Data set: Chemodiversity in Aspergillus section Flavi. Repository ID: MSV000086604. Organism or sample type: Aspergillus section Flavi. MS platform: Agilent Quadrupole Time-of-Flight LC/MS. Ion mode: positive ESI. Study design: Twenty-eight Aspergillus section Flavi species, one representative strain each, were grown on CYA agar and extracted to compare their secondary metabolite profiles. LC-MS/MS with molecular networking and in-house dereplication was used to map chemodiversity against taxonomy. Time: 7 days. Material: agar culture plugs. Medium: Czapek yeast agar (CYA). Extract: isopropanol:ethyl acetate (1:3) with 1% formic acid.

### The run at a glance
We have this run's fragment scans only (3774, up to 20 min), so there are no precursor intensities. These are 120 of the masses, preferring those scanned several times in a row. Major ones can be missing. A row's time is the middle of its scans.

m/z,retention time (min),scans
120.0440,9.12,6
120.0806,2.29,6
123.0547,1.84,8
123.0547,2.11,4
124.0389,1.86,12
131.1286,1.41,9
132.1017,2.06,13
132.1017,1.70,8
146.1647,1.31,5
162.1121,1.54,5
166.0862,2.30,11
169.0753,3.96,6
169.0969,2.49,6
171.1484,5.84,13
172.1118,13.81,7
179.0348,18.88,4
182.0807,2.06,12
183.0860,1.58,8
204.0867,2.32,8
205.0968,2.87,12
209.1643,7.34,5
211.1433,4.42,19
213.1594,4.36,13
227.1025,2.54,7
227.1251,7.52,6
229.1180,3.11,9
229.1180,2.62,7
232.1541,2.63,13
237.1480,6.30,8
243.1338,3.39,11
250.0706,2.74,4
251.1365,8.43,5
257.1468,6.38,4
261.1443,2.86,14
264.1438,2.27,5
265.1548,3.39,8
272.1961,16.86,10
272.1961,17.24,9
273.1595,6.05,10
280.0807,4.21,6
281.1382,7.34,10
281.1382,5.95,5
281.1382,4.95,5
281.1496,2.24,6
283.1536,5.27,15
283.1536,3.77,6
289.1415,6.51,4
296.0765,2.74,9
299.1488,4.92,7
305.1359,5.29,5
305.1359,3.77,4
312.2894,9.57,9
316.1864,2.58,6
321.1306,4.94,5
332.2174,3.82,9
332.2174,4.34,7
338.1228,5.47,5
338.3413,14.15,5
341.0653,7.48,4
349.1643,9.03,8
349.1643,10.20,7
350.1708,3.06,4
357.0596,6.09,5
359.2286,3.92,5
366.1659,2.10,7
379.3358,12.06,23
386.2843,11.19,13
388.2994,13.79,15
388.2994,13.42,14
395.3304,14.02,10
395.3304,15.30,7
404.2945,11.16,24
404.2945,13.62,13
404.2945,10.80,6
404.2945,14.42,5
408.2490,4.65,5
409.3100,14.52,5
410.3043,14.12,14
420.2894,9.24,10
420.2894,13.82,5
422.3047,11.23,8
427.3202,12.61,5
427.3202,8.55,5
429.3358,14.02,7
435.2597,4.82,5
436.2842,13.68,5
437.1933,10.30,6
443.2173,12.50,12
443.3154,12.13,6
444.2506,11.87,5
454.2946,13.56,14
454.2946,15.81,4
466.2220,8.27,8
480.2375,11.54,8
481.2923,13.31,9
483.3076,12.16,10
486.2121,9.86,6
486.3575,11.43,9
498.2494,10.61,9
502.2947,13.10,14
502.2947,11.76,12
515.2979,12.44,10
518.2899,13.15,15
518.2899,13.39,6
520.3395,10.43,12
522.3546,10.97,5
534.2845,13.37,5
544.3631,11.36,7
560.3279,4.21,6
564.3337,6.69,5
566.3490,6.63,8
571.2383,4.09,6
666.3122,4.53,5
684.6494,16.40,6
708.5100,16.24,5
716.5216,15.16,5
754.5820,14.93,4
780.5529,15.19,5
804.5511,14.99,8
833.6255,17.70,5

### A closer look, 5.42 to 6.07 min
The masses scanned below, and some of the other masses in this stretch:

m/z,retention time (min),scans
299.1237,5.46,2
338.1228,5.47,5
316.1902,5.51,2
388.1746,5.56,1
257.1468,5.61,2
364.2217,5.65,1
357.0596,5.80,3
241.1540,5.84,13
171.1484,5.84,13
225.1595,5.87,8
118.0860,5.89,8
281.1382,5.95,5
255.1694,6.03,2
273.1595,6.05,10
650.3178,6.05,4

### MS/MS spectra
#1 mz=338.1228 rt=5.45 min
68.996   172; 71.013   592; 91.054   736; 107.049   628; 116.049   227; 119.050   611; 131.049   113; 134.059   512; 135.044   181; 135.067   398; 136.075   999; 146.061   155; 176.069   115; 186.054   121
Likely formula C16H19NO7 ([M+H]+, ion C16H20NO7+). Confidence 0.94.
Peak formulas, by exact mass:
68.996 C3HO2+
71.013 C3H3O2+
91.054 C7H7+
107.049 C7H7O+
116.049 C8H6N+
119.050 C8H7O+
131.049 C9H7O+
134.059 C8H8NO+
135.044 C8H7O2+
135.067 C8H9NO+•
136.075 C8H10NO+
186.054 C11H8NO2+ (loss of C5H12O5)

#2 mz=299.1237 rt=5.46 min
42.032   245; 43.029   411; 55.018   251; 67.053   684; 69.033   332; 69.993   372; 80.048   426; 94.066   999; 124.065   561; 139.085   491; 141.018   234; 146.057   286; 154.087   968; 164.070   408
Small ions: 154.087 C8H12NO2+, 141.018 C6H5O4+, 94.066 C6H8N+, 67.053 C5H7+, 55.018 C3H3O+.

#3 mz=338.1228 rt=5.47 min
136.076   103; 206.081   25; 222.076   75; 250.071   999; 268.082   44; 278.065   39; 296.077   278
Tentative composition C16H20NO7+. Confidence 0.61.
Peak formulas, by exact mass:
136.076 C8H10NO+
222.076 C11H12NO4+ (loss of C5H8O3)
250.071 C12H12NO5+ (loss of C4H8O2)
268.082 C12H14NO6+ (loss of C4H6O)
296.077 C13H14NO7+ (loss of C3H6)

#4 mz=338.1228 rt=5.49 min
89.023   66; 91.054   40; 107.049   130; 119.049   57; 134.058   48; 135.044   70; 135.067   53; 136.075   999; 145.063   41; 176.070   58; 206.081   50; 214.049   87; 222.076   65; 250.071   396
Likely formula C16H19NO7 ([M+H]+, ion C16H20NO7+). Confidence 0.86. Likely class: Carboxylic acids and derivatives.
Peak formulas, by exact mass:
89.023 C3H5O3+
107.049 C7H7O+
119.049 C8H7O+
135.044 C8H7O2+
136.075 C8H10NO+
176.070 C10H10NO2+ (loss of C6H10O5)
206.081 C11H12NO3+ (loss of C5H8O4)
222.076 C11H12NO4+ (loss of C5H8O3)
250.071 C12H12NO5+ (loss of C4H8O2)

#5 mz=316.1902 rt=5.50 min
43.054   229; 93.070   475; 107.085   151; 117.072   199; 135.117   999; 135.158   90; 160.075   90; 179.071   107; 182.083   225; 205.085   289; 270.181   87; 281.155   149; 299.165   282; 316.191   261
The ion is C19H26NO3+. Confidence 1.00.
Peak formulas, by exact mass:
43.054 C3H7+
93.070 C7H9+
107.085 C8H11+
135.117 C10H15+ (loss of C9H11NO3)
160.075 C10H10NO+ (loss of C9H16O2)
179.071 C10H11O3+ (loss of C9H15N)
205.085 C12H13O3+ (loss of C7H13N)
299.165 C19H23O3+ (loss of NH3)
316.191 precursor

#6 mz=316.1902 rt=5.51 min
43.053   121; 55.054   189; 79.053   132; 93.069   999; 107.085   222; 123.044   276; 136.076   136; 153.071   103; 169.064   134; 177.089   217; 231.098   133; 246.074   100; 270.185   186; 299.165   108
Likely formula C19H25NO3 ([M+H]+, ion C19H26NO3+). Confidence 0.71.
Peak formulas, by exact mass:
43.053 C3H7+
55.054 C4H7+
93.069 C7H9+
107.085 C8H11+
123.044 C7H7O2+ (loss of C12H19NO)
136.076 C8H10NO+ (loss of C11H16O2)
169.064 C12H9O+ (loss of C7H17NO2)
270.185 C18H24NO+ (loss of CH2O2)

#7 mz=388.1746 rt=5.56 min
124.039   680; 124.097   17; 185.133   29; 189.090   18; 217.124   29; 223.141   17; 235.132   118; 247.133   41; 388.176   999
Tentative composition C21H26NO6+. Confidence 0.70.
Peak formulas, by exact mass:
124.039 C6H6NO2+
185.133 C14H17+
235.132 C14H19O3+ (loss of C7H7NO3)
247.133 C15H19O3+ (loss of C6H7NO3)
388.176 precursor

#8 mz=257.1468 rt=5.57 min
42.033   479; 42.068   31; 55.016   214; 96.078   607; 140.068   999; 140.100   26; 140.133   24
Tentative composition C10H22N2NaO4+. Confidence 0.68.
Peak formulas, by exact mass:
42.033 C2H4N+
55.016 CH4NaO+
96.078 C4H11NNa+ (loss of C6H11NO4)
140.068 C5H11NNaO2+ (loss of C5H11NO2)

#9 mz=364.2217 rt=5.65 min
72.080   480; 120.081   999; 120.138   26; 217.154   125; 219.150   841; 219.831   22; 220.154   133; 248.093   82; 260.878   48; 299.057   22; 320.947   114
[M+H]+ of C19H29N3O4; a weak lead is Val-Phe-Val, CC(C)C(N)C(=O)NC(Cc1ccccc1)C(=O)NC(C(=O)O)C(C)C or something close to it. Confidence 0.52. Likely class: Polypeptides.
Peak formulas, by exact mass:
72.080 C4H10N+
120.081 C8H10N+
217.154 C10H21N2O3+ (loss of C9H9NO)
219.150 C13H19N2O+ (loss of C6H11NO3)

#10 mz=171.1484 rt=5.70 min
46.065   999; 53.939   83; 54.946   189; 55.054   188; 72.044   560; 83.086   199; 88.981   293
Likely formula C9H18N2O ([M+H]+, ion C9H19N2O+). Confidence 0.94.
Ranked candidates for C9H18N2O [M+H]+:
22% 3-Cyclohexyl-1,1-dimethylurea, CN(C)C(=O)NC1CCCCC1
78% something else
Peak formulas, by exact mass:
46.065 C2H8N+ (loss of C7H11NO)
55.054 C4H7+ (loss of C5H12N2O)
72.044 C3H6NO+ (loss of C6H13N)
83.086 C6H11+ (loss of C3H8N2O)

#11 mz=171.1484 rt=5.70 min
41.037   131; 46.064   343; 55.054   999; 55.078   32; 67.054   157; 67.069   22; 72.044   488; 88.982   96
Likely formula C9H18N2O ([M+H]+, ion C9H19N2O+). Confidence 0.98.
Ranked candidates for C9H18N2O [M+H]+:
17% 3-Cyclohexyl-1,1-dimethylurea, CN(C)C(=O)NC1CCCCC1
83% something else
Peak formulas, by exact mass:
46.064 C2H8N+ (loss of C7H11NO)
55.054 C4H7+ (loss of C5H12N2O)
67.054 C5H7+ (loss of C4H12N2O)
72.044 C3H6NO+ (loss of C6H13N)

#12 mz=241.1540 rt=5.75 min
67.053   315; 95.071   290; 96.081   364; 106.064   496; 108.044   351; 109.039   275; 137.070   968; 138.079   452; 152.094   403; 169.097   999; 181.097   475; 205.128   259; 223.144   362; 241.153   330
Tentative composition C12H21N2O3+. Confidence 0.88.
Ranked candidates for C12H20N2O3 [M+H]+:
20% Neohydroxyaspergillic Acid, CC(C)Cc1ncc(C(O)C(C)C)n(O)c1=O
12% CCC(C)(O)c1cnc(CC(C)C)c(=O)n1O
5% CC(C)Cc1ncc(C(O)C(C)C)[n+]([O-])c1O
63% something else
Peak formulas, by exact mass:
96.081 C6H10N+ (loss of C6H11NO3)
106.064 C7H8N+ (loss of C5H13NO3)
108.044 C6H6NO+ (loss of C6H15NO2)
109.039 C5H5N2O+ (loss of C7H16O2)
137.070 C7H9N2O+ (loss of C5H12O2)
138.079 C7H10N2O+•
152.094 C8H12N2O+•
169.097 C8H13N2O2+ (loss of C4H8O)
181.097 C9H13N2O2+ (loss of C3H8O)
223.144 C12H19N2O2+ (loss of H2O)
241.153 precursor

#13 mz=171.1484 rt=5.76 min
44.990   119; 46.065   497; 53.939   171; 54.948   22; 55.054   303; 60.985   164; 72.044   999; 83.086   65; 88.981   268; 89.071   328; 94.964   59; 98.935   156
[M+H]+ of C9H18N2O: 3-Cyclohexyl-1,1-dimethylurea, CN(C)C(=O)NC1CCCCC1, or an isomer much like it. Confidence 0.92.
Ranked candidates for C9H18N2O [M+H]+:
44% 3-Cyclohexyl-1,1-dimethylurea, CN(C)C(=O)NC1CCCCC1
56% something else
Peak formulas, by exact mass:
46.065 C2H8N+ (loss of C7H11NO)
55.054 C4H7+ (loss of C5H12N2O)
72.044 C3H6NO+ (loss of C6H13N)
83.086 C6H11+ (loss of C3H8N2O)
89.071 C3H9N2O+ (loss of C6H10)

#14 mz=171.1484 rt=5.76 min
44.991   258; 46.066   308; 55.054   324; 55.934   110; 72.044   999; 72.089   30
Likely formula C9H18N2O ([M+H]+, ion C9H19N2O+). Confidence 0.97.
Ranked candidates for C9H18N2O [M+H]+:
17% 3-Cyclohexyl-1,1-dimethylurea, CN(C)C(=O)NC1CCCCC1
83% something else
Peak formulas, by exact mass:
46.066 C2H8N+ (loss of C7H11NO)
55.054 C4H7+ (loss of C5H12N2O)
72.044 C3H6NO+ (loss of C6H13N)

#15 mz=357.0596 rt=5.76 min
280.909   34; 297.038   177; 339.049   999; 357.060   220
The ion is C18H13O8+. Confidence 0.90.
Peak formulas, by exact mass:
297.038 C16H9O6+ (loss of C2H4O2)
339.049 C18H11O7+ (loss of H2O)
357.060 precursor

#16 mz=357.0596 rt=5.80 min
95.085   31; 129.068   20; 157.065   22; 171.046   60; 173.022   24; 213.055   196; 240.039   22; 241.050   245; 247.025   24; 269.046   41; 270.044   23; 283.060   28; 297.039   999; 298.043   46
Likely formula C18H12O8 ([M+H]+, ion C18H13O8+). Confidence 0.95.
Ranked candidates for C18H12O8 [M+H]+:
5% CC(=O)OC1Oc2ccccc2-c2c1oc1cc(O)c(O)c(O)c1c2=O
3% CC(=O)OC1Oc2c(O)cccc2-c2c1oc1cc(O)cc(O)c1c2=O (in silico)
3% CC(=O)OC1CC(=O)c2c1c1c(O)cc3c(c1oc2=O)C1C=COC1O3 (in silico)
89% something else
Peak formulas, by exact mass:
213.055 C13H9O3+ (loss of C5H4O5)
241.050 C14H9O4+ (loss of C4H4O4)
297.039 C16H9O6+ (loss of C2H4O2)

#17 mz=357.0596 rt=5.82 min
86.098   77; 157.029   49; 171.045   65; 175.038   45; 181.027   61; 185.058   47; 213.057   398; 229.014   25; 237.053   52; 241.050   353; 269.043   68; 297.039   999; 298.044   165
Likely formula C18H12O8 ([M+H]+, ion C18H13O8+). Confidence 0.94.
Ranked candidates for C18H12O8 [M+H]+:
5% CC(=O)OC1Oc2ccccc2-c2c1oc1cc(O)c(O)c(O)c1c2=O
3% CC(=O)OC1Oc2c(O)cccc2-c2c1oc1cc(O)cc(O)c1c2=O (in silico)
3% CC(=O)OC1CC(=O)c2c1c1c(O)cc3c(c1oc2=O)C1C=COC1O3 (in silico)
89% something else
Peak formulas, by exact mass:
175.038 C10H7O3+ (loss of C8H6O5)
237.053 C15H9O3+ (loss of C3H4O5)
241.050 C14H9O4+ (loss of C4H4O4)
269.043 C15H9O5+ (loss of C3H4O3)
297.039 C16H9O6+ (loss of C2H4O2)

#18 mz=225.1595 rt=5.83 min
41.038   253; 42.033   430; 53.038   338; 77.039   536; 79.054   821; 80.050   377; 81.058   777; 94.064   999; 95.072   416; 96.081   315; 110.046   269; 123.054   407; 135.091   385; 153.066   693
The ion is C12H21N2O2+. Confidence 0.92. Likely class: Diazines.
Peak formulas, by exact mass:
41.038 C3H5+ (loss of C9H16N2O2)
42.033 C2H4N+ (loss of C10H17NO2)
53.038 C4H5+ (loss of C8H16N2O2)
77.039 C6H5+ (loss of C6H16N2O2)
79.054 C6H7+ (loss of C6H14N2O2)
80.050 C5H6N+ (loss of C7H15NO2)
94.064 C6H8N+ (loss of C6H13NO2)
96.081 C6H10N+ (loss of C6H11NO2)
110.046 C5H6N2O+•
135.091 C8H11N2+ (loss of C4H10O2)
153.066 C7H9N2O2+ (loss of C5H12)

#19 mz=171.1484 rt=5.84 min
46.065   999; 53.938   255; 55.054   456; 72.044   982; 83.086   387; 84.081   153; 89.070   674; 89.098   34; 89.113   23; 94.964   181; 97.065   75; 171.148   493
[M+H]+ of C9H18N2O: 3-Cyclohexyl-1,1-dimethylurea, CN(C)C(=O)NC1CCCCC1, or an isomer much like it. Confidence 0.95. Likely class: Organic carbonic acids and derivatives.
Ranked candidates for C9H18N2O [M+H]+:
45% 3-Cyclohexyl-1,1-dimethylurea, CN(C)C(=O)NC1CCCCC1
55% something else
Peak formulas, by exact mass:
46.065 C2H8N+ (loss of C7H11NO)
55.054 C4H7+ (loss of C5H12N2O)
72.044 C3H6NO+ (loss of C6H13N)
83.086 C6H11+ (loss of C3H8N2O)
84.081 C5H10N+ (loss of C4H9NO)
89.070 C3H9N2O+ (loss of C6H10)
97.065 C6H9O+ (loss of C3H10N2)
171.148 precursor

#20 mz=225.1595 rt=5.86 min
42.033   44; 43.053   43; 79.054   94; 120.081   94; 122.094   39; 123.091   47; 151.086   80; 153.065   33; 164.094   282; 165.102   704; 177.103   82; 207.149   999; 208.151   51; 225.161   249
Likely formula C12H20N2O2 ([M+H]+, ion C12H21N2O2+). Confidence 0.98. Likely class: Diazines.
Ranked candidates for C12H20N2O2 [M+H]+:
24% 6-(2-hydroxybutan-2-yl)-3-(2-methylpropyl)-1H-pyrazin-2-one, CCC(C)(O)c1cnc(CC(C)C)c(=O)[nH]1
5% Neoaspergillic acid, CC(C)Cc1ncc(CC(C)C)[n+]([O-])c1O
4% Aspergillic acid, CCC(C)c1cnc(CC(C)C)c(=O)n1O
67% something else
Peak formulas, by exact mass:
42.033 C2H4N+ (loss of C10H17NO2)
79.054 C6H7+ (loss of C6H14N2O2)
120.081 C8H10N+ (loss of C4H11NO2)
123.091 C7H11N2+ (loss of C5H10O2)
151.086 C8H11N2O+ (loss of C4H10O)
164.094 C9H12N2O+•
165.102 C9H13N2O+ (loss of C3H8O)
207.149 C12H19N2O+ (loss of H2O)
225.161 precursor

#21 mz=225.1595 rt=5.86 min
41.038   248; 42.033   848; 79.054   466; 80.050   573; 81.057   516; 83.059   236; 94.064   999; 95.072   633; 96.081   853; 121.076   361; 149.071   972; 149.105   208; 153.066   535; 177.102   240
The ion is C12H21N2O2+. Confidence 0.92.
Peak formulas, by exact mass:
41.038 C3H5+ (loss of C9H16N2O2)
42.033 C2H4N+ (loss of C10H17NO2)
79.054 C6H7+ (loss of C6H14N2O2)
80.050 C5H6N+ (loss of C7H15NO2)
83.059 C4H7N2+ (loss of C8H14O2)
94.064 C6H8N+ (loss of C6H13NO2)
96.081 C6H10N+ (loss of C6H11NO2)
121.076 C7H9N2+ (loss of C5H12O2)
153.066 C7H9N2O2+ (loss of C5H12)
177.102 C10H13N2O+

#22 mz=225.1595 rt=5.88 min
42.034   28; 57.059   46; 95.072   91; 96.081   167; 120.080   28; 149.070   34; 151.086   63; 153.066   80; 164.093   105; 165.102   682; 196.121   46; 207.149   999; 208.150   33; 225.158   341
Likely formula C12H20N2O2 ([M+H]+, ion C12H21N2O2+). Confidence 0.98.
Ranked candidates for C12H20N2O2 [M+H]+:
24% 6-(2-hydroxybutan-2-yl)-3-(2-methylpropyl)-1H-pyrazin-2-one, CCC(C)(O)c1cnc(CC(C)C)c(=O)[nH]1
5% Neoaspergillic acid, CC(C)Cc1ncc(CC(C)C)[n+]([O-])c1O
4% Aspergillic acid, CCC(C)c1cnc(CC(C)C)c(=O)n1O
67% something else
Peak formulas, by exact mass:
96.081 C6H10N+ (loss of C6H11NO2)
151.086 C8H11N2O+ (loss of C4H10O)
153.066 C7H9N2O2+ (loss of C5H12)
164.093 C9H12N2O+•
165.102 C9H13N2O+ (loss of C3H8O)
207.149 C12H19N2O+ (loss of H2O)
225.158 precursor

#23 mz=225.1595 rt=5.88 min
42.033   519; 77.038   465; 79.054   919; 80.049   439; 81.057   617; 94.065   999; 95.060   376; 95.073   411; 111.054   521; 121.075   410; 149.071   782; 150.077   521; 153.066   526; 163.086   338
The ion is C12H21N2O2+. Confidence 0.92. Likely class: Diazines.
Peak formulas, by exact mass:
42.033 C2H4N+ (loss of C10H17NO2)
77.038 C6H5+ (loss of C6H16N2O2)
79.054 C6H7+ (loss of C6H14N2O2)
80.049 C5H6N+ (loss of C7H15NO2)
94.065 C6H8N+ (loss of C6H13NO2)
95.060 C5H7N2+ (loss of C7H14O2)
111.054 C5H7N2O+ (loss of C7H14O)
121.075 C7H9N2+ (loss of C5H12O2)
153.066 C7H9N2O2+ (loss of C5H12)
163.086 C9H11N2O+

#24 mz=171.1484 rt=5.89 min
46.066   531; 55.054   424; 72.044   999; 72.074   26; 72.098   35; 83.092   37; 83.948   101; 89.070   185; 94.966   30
[M+H]+ of C9H18N2O: 3-Cyclohexyl-1,1-dimethylurea, CN(C)C(=O)NC1CCCCC1, or an isomer much like it. Confidence 0.94. Likely class: Organic carbonic acids and derivatives.
Ranked candidates for C9H18N2O [M+H]+:
45% 3-Cyclohexyl-1,1-dimethylurea, CN(C)C(=O)NC1CCCCC1
55% something else
Peak formulas, by exact mass:
46.066 C2H8N+ (loss of C7H11NO)
55.054 C4H7+ (loss of C5H12N2O)
72.044 C3H6NO+ (loss of C6H13N)
89.070 C3H9N2O+ (loss of C6H10)

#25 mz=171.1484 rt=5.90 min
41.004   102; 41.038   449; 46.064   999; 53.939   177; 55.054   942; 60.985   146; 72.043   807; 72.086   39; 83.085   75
Likely formula C9H18N2O ([M+H]+, ion C9H19N2O+). Confidence 0.97.
Ranked candidates for C9H18N2O [M+H]+:
17% 3-Cyclohexyl-1,1-dimethylurea, CN(C)C(=O)NC1CCCCC1
83% something else
Peak formulas, by exact mass:
41.038 C3H5+ (loss of C6H14N2O)
46.064 C2H8N+ (loss of C7H11NO)
55.054 C4H7+ (loss of C5H12N2O)
72.043 C3H6NO+ (loss of C6H13N)
83.085 C6H11+ (loss of C3H8N2O)

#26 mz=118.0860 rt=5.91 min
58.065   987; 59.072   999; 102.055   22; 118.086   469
The ion is C5H12NO2+. Confidence 1.00. Likely class: Carboxylic acids and derivatives.
Peak formulas, by exact mass:
58.065 C3H8N+ (loss of C2H4O2)
118.086 precursor

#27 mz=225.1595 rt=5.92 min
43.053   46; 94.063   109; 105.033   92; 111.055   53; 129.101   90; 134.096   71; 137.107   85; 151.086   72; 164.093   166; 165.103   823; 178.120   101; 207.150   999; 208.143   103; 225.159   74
Tentative composition C12H21N2O2+. This scan alone may not settle the call.

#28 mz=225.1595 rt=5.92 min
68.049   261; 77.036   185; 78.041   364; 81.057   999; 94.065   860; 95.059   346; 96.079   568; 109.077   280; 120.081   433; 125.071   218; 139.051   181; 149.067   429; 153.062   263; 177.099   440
Tentative composition C12H21N2O2+. Confidence 0.87.
Peak formulas, by exact mass:
68.049 C4H6N+ (loss of C8H15NO2)
94.065 C6H8N+ (loss of C6H13NO2)
95.059 C5H7N2+ (loss of C7H14O2)
120.081 C8H10N+ (loss of C4H11NO2)
125.071 C6H9N2O+ (loss of C6H12O)

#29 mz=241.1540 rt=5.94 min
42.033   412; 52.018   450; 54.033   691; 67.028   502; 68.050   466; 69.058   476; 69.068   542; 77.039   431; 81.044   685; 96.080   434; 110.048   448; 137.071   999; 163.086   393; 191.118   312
Tentative composition C12H21N2O3+. Confidence 0.61.
Ranked candidates for C12H20N2O3 [M+H]+:
21% Neohydroxyaspergillic Acid, CC(C)Cc1ncc(C(O)C(C)C)n(O)c1=O
4% CCn1cc(N)cc1C(=O)OCC(O)C(C)C
4% 5-hydroxypentyl 4-amino-1-ethylpyrrole-2-carboxylate, CCn1cc(N)cc1C(=O)OCCCCCO
71% something else
Peak formulas, by exact mass:
42.033 C2H4N+ (loss of C10H17NO3)
52.018 C3H2N+ (loss of C9H19NO3)
54.033 C3H4N+ (loss of C9H17NO3)
67.028 C3H3N2+ (loss of C9H18O3)
68.050 C4H6N+ (loss of C8H15NO3)
77.039 C6H5+ (loss of C6H16N2O3)
81.044 C4H5N2+ (loss of C8H16O3)
96.080 C6H10N+ (loss of C6H11NO3)
137.071 C7H9N2O+ (loss of C5H12O2)
163.086 C9H11N2O+
191.118 C11H15N2O+

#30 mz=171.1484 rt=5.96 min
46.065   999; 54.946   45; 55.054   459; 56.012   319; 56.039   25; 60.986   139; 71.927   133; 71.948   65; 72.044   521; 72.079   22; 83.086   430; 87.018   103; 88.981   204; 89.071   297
Likely formula C9H18N2O ([M+H]+, ion C9H19N2O+). Confidence 0.93. Likely class: Organic carbonic acids and derivatives.
Ranked candidates for C9H18N2O [M+H]+:
22% 3-Cyclohexyl-1,1-dimethylurea, CN(C)C(=O)NC1CCCCC1
78% something else
Peak formulas, by exact mass:
46.065 C2H8N+ (loss of C7H11NO)
55.054 C4H7+ (loss of C5H12N2O)
56.012 C2H2NO+ (loss of C7H17N)
72.044 C3H6NO+ (loss of C6H13N)
83.086 C6H11+ (loss of C3H8N2O)
89.071 C3H9N2O+ (loss of C6H10)

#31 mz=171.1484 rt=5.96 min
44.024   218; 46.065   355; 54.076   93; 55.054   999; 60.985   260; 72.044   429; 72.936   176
Likely formula C9H18N2O ([M+H]+, ion C9H19N2O+). Confidence 0.95.
Ranked candidates for C9H18N2O [M+H]+:
17% 3-Cyclohexyl-1,1-dimethylurea, CN(C)C(=O)NC1CCCCC1
83% something else
Peak formulas, by exact mass:
46.065 C2H8N+ (loss of C7H11NO)
55.054 C4H7+ (loss of C5H12N2O)
72.044 C3H6NO+ (loss of C6H13N)

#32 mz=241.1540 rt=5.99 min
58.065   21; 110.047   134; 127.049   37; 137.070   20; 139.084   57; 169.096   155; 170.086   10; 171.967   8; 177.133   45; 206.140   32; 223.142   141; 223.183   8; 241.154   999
Tentative composition C12H21N2O3+. Confidence 0.86.
Ranked candidates for C12H20N2O3 [M+H]+:
35% Neohydroxyaspergillic Acid, CC(C)Cc1ncc(C(O)C(C)C)n(O)c1=O
20% CCC(C)(O)c1cnc(CC(C)C)c(=O)n1O
45% something else
Peak formulas, by exact mass:
58.065 C3H8N+ (loss of C9H13NO3)
110.047 C5H6N2O+•
137.070 C7H9N2O+ (loss of C5H12O2)
169.096 C8H13N2O2+ (loss of C4H8O)
206.140 C12H18N2O+•
241.154 precursor

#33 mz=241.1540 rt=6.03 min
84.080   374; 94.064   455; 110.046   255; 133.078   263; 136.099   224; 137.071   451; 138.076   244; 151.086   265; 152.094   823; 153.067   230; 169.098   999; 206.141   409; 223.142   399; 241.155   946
Likely formula C12H20N2O3 ([M+H]+, ion C12H21N2O3+). Confidence 0.82.
Ranked candidates for C12H20N2O3 [M+H]+:
15% Neohydroxyaspergillic Acid, CC(C)Cc1ncc(C(O)C(C)C)n(O)c1=O
5% CC(C)Cc1ncc(C(O)C(C)C)[n+]([O-])c1O
4% 2-[2-[2-amino-5-(dimethylamino)phenoxy]ethoxy]ethanol, CN(C)c1ccc(N)c(OCCOCCO)c1
76% something else
Peak formulas, by exact mass:
84.080 C5H10N+ (loss of C7H11NO3)
110.046 C5H6N2O+•
136.099 C8H12N2+•
137.071 C7H9N2O+ (loss of C5H12O2)
151.086 C8H11N2O+ (loss of C4H10O2)
152.094 C8H12N2O+•
169.098 C8H13N2O2+ (loss of C4H8O)
206.141 C12H18N2O+•
223.142 C12H19N2O2+ (loss of H2O)
241.155 precursor

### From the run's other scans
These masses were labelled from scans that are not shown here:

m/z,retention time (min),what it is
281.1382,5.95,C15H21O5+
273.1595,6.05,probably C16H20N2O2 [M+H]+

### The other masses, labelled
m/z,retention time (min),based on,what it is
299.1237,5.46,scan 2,unknown
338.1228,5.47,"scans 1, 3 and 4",probably C16H19NO7 [M+H]+
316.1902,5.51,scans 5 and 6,probably C19H25NO3 [M+H]+
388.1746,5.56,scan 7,tentatively C21H26NO6+
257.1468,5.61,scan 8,tentatively C10H22N2NaO4+
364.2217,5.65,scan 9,"tentatively Val-Phe-Val or an isomer, C19H29N3O4 [M+H]+"
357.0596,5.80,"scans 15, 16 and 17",probably C18H12O8 [M+H]+
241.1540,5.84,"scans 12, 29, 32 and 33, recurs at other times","probably C12H20N2O3 [M+H]+ (perhaps background, or a peak's tail)"
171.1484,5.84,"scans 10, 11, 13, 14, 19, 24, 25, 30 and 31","3-Cyclohexyl-1,1-dimethylurea or an isomer, C9H18N2O [M+H]+"
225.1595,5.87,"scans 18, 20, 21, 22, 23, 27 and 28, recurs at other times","probably C12H20N2O2 [M+H]+ (perhaps background, or a peak's tail)"
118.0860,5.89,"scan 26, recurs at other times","C5H12NO2+ (perhaps background, or a peak's tail)"
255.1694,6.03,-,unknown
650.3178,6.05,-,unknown